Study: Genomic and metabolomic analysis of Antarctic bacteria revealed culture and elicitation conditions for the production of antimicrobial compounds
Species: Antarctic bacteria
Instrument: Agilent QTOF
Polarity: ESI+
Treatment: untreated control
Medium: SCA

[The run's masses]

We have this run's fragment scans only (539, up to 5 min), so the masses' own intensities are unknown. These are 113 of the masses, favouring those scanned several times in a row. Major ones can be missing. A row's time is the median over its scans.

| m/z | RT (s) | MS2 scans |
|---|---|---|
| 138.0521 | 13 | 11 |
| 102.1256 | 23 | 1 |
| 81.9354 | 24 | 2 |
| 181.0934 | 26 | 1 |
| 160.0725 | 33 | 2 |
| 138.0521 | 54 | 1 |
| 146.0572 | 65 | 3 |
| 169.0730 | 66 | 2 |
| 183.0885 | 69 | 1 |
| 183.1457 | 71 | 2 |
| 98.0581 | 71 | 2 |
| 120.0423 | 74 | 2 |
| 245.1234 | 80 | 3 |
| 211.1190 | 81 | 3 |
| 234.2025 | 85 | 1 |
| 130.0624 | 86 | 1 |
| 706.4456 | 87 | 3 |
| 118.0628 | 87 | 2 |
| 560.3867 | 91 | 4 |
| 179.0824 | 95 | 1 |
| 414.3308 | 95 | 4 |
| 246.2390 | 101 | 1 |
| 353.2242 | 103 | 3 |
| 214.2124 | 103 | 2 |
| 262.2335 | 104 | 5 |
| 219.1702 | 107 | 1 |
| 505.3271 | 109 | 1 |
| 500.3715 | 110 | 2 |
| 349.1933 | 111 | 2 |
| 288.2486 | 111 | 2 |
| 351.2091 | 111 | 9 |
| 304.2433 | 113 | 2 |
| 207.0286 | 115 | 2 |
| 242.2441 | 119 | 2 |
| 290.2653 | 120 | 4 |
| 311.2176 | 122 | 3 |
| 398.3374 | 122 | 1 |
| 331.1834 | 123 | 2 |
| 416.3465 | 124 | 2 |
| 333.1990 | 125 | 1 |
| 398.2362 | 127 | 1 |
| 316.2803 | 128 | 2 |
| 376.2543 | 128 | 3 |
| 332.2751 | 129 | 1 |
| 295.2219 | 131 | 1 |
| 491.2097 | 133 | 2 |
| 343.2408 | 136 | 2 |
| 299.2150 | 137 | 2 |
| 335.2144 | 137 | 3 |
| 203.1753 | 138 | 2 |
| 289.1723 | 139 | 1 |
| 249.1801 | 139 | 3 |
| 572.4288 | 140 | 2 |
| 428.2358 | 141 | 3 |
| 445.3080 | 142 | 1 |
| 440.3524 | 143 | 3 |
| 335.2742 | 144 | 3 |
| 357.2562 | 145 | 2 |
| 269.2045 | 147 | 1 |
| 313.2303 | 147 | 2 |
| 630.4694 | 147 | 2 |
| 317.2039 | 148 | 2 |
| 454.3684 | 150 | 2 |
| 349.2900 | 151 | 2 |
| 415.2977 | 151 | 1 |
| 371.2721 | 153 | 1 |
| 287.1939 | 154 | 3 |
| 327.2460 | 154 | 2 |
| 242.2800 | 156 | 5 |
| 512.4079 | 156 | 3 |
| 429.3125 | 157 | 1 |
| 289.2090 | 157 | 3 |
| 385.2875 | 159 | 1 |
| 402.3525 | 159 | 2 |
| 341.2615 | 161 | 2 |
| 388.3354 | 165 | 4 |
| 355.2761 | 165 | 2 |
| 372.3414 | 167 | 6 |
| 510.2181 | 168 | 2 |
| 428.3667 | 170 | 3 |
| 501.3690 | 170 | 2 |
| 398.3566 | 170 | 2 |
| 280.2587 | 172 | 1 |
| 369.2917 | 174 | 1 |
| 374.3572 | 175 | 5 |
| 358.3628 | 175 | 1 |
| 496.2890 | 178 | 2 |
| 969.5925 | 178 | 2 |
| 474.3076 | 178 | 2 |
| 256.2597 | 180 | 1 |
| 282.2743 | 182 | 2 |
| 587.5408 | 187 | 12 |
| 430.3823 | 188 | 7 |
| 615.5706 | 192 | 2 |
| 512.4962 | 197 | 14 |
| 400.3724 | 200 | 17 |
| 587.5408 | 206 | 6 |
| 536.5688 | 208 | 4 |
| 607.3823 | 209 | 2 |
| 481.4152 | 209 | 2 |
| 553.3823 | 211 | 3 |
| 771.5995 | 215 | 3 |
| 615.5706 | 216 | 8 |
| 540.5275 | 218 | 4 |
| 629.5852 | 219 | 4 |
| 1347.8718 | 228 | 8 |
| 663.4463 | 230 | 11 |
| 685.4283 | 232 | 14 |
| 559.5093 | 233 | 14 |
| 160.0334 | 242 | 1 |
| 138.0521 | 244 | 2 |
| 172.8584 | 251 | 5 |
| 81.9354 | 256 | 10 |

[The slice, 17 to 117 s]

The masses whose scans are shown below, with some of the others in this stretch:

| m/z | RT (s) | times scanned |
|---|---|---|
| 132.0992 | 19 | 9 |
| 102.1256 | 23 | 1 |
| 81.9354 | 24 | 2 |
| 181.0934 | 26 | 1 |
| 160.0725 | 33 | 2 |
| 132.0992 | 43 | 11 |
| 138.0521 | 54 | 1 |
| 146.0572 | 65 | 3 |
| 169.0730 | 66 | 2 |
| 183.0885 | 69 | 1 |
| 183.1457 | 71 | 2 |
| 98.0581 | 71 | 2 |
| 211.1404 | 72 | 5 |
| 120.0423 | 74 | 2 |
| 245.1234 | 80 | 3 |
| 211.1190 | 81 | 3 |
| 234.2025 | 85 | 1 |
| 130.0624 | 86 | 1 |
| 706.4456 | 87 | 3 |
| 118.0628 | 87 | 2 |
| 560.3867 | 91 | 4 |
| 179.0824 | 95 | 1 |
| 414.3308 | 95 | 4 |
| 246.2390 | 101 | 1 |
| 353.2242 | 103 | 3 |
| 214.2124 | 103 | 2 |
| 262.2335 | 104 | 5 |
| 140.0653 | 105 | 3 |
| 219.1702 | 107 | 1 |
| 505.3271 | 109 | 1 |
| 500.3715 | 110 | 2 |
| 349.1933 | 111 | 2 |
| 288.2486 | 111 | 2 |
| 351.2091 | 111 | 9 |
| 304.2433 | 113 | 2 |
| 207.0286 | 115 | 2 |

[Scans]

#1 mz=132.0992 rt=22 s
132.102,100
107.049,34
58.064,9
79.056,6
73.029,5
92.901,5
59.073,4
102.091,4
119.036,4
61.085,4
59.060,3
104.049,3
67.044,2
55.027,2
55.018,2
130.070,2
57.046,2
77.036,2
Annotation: Small ions: 59.060 C2H7N2+, 58.064 C3H8N+. No confident formula. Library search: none.

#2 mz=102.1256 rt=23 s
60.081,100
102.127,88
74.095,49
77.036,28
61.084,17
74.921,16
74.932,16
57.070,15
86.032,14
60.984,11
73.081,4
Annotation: Losses from the precursor: C2H4 to 74.095. Small ions: 74.095 C4H12N+. No confident formula. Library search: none.

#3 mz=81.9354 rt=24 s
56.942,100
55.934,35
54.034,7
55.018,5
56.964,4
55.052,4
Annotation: Likely inorganic or metal-containing ion. Confidence 0.80.

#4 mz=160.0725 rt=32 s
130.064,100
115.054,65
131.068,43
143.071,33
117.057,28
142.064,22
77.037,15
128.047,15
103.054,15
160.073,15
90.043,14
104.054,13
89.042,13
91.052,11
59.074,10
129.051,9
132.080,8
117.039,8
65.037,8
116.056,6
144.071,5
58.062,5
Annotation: Composition C8H11NNaO+; not identified further. Another ion of the same compound would help confirm this.

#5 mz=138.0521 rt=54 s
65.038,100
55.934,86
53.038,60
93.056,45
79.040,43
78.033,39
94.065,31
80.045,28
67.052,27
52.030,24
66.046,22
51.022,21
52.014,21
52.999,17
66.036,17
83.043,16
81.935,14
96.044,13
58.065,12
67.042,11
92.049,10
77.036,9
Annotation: Small ions: 58.065 C3H8N+. No confident formula. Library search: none.

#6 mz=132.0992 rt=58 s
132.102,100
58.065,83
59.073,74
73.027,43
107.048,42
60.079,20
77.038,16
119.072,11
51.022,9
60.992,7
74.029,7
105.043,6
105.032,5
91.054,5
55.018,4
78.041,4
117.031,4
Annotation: Losses from the precursor: C3H9N to 73.027. Small ions: 73.027 C3H5O2+, 60.079 C3H10N+, 58.065 C3H8N+. No confident formula. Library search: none.

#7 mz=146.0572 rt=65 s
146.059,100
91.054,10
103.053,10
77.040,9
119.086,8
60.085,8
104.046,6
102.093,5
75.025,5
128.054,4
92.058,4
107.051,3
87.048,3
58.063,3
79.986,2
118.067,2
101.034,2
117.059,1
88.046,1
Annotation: Losses from the precursor: C2H2O to 104.046. Small ions: 91.054 C7H7+, 58.063 C3H8N+. Commonly read as 91.054 (benzyl or tropylium), though other structures fit. No confident formula. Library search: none.

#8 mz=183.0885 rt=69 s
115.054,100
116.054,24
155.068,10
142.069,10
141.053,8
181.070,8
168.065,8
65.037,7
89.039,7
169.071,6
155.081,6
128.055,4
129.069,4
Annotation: Small ions: 115.054 C9H7+, 89.039 C7H5+. No confident formula. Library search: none.

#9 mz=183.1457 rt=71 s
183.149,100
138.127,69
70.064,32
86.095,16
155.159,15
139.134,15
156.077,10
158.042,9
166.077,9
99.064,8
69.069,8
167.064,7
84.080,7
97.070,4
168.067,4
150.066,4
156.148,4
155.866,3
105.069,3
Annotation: Small ions: 86.095 C5H12N+. Commonly read as 86.095 (leucine or isoleucine immonium), though other structures fit. No confident formula. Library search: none.

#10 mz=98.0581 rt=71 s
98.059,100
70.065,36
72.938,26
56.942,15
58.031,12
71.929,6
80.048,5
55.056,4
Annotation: Losses from the precursor: H2O to 80.048. Small ions: 70.065 C4H8N+. Commonly read as 70.065 (proline immonium), though other structures fit. No confident formula. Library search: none.

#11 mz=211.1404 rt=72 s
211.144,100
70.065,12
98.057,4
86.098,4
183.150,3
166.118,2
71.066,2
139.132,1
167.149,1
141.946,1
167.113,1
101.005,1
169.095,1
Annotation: Small ions: 70.065 C4H8N+. Commonly read as 70.065 (proline immonium), though other structures fit. No confident formula. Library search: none.

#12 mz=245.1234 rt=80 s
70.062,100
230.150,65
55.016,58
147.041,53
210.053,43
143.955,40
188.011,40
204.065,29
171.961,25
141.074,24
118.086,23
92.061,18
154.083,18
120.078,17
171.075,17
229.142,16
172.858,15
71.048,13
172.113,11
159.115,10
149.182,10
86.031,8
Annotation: Tentative composition C12H18N2NaO2+. Another ion of the same compound would help confirm this. Much of the strong signal is not assigned to this ion.

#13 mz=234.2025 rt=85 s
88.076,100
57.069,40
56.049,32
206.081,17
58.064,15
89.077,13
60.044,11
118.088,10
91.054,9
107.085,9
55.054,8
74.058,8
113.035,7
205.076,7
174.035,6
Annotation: Small ions: 74.058 C3H8NO+. No confident formula. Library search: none.

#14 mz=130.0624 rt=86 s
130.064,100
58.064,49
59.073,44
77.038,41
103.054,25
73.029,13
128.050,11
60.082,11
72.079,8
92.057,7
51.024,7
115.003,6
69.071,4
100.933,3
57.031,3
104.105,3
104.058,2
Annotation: Small ions: 73.029 C3H5O2+, 69.071 C5H9+, 51.024 C4H3+. No confident formula. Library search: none.

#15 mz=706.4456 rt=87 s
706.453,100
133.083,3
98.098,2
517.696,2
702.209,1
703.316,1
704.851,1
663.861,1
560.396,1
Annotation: Tentative composition C39H64NO10+. This scan alone may not settle the call.

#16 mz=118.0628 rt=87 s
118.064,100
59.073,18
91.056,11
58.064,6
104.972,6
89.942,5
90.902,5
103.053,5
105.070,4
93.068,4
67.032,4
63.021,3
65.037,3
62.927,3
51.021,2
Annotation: No confident formula. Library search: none.

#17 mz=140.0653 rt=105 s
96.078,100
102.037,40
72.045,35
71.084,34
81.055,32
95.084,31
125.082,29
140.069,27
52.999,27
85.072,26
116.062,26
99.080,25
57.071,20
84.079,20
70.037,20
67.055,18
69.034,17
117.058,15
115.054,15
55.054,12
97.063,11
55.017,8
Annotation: Small ions: 84.079 C5H10N+, 71.084 C5H11+, 67.055 C5H7+. Commonly read as 84.079 (lysine or pipecolate immonium), though other structures fit. No confident formula. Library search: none.

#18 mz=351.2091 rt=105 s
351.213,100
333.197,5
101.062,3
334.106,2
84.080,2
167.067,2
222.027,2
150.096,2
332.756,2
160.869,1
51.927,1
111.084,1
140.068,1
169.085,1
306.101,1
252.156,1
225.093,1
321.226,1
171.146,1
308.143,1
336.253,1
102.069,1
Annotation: Losses from the precursor: H2O to 333.197, C6H12O6 to 171.146. Small ions: 84.080 C5H10N+. Commonly read as 84.080 (lysine or pipecolate immonium), though other structures fit. No confident formula. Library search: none.

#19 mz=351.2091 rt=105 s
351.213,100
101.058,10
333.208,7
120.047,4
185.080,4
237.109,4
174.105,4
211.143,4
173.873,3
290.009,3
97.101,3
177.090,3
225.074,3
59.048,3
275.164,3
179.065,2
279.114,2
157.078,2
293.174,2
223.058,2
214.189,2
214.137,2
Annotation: Small ions: 97.101 C7H13+, 59.048 C3H7O+. No confident formula. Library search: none.

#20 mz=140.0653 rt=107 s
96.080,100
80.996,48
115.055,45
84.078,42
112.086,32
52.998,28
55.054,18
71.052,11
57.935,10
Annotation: No confident formula. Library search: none.

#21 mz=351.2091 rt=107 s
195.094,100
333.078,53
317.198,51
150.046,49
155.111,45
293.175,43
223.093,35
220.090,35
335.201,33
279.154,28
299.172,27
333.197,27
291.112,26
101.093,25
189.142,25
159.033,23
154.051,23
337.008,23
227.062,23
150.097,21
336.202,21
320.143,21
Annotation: Losses from the precursor: H2O to 333.197. No confident formula. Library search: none.

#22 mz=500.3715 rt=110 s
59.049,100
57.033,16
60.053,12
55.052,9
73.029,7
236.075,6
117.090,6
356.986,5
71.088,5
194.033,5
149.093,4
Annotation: Small ions: 73.029 C3H5O2+, 59.049 C3H7O+, 57.033 C3H5O+. No confident formula. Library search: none.

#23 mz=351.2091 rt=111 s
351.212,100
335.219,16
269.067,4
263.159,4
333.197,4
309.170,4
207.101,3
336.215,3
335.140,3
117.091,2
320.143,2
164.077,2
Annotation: Losses from the precursor: H2O to 333.197. Candidate ion formulas, none certain: C15H31N2O7+ 0.16. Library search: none.

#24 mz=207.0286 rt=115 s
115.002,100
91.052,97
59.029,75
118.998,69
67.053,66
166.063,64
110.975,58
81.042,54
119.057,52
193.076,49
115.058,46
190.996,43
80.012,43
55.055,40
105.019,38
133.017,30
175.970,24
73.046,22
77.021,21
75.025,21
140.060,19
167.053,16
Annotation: Small ions: 115.002 C4H3O4+, 55.055 C4H7+. No confident formula. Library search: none.

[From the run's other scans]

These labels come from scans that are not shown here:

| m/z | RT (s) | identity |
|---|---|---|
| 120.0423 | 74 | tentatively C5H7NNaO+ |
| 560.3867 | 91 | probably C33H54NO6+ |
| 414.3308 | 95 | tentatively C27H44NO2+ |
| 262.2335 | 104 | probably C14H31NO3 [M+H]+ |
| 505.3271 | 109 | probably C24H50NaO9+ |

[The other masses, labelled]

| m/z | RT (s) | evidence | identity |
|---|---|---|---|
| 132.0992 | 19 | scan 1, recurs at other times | unknown (perhaps background, or a peak's tail) |
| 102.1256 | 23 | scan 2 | unknown |
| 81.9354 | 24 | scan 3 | probably an inorganic or metal-containing ion |
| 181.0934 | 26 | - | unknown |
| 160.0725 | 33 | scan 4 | probably C8H11NNaO+ |
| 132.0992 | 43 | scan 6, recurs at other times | unknown (perhaps background, or a peak's tail) |
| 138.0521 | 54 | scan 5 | unknown |
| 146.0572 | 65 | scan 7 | unknown |
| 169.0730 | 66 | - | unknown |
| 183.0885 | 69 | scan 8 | unknown |
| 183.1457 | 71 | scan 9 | unknown |
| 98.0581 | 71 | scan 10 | unknown |
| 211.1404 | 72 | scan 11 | unknown |
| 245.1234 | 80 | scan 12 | tentatively C12H18N2NaO2+ (the spectrum may be mixed) |
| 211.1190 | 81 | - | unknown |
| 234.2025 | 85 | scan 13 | unknown |
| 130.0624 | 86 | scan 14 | unknown |
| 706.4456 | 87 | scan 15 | tentatively C39H64NO10+ |
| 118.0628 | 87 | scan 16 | unknown |
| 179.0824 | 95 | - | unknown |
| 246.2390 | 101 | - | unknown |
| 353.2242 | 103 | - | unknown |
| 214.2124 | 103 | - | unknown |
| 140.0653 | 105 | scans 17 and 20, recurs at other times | unknown (perhaps background, or a peak's tail) |
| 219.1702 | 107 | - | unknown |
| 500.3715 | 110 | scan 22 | unknown |
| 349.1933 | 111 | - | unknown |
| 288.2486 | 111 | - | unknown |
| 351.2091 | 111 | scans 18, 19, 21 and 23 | unknown |
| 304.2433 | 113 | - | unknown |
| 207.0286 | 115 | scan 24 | unknown |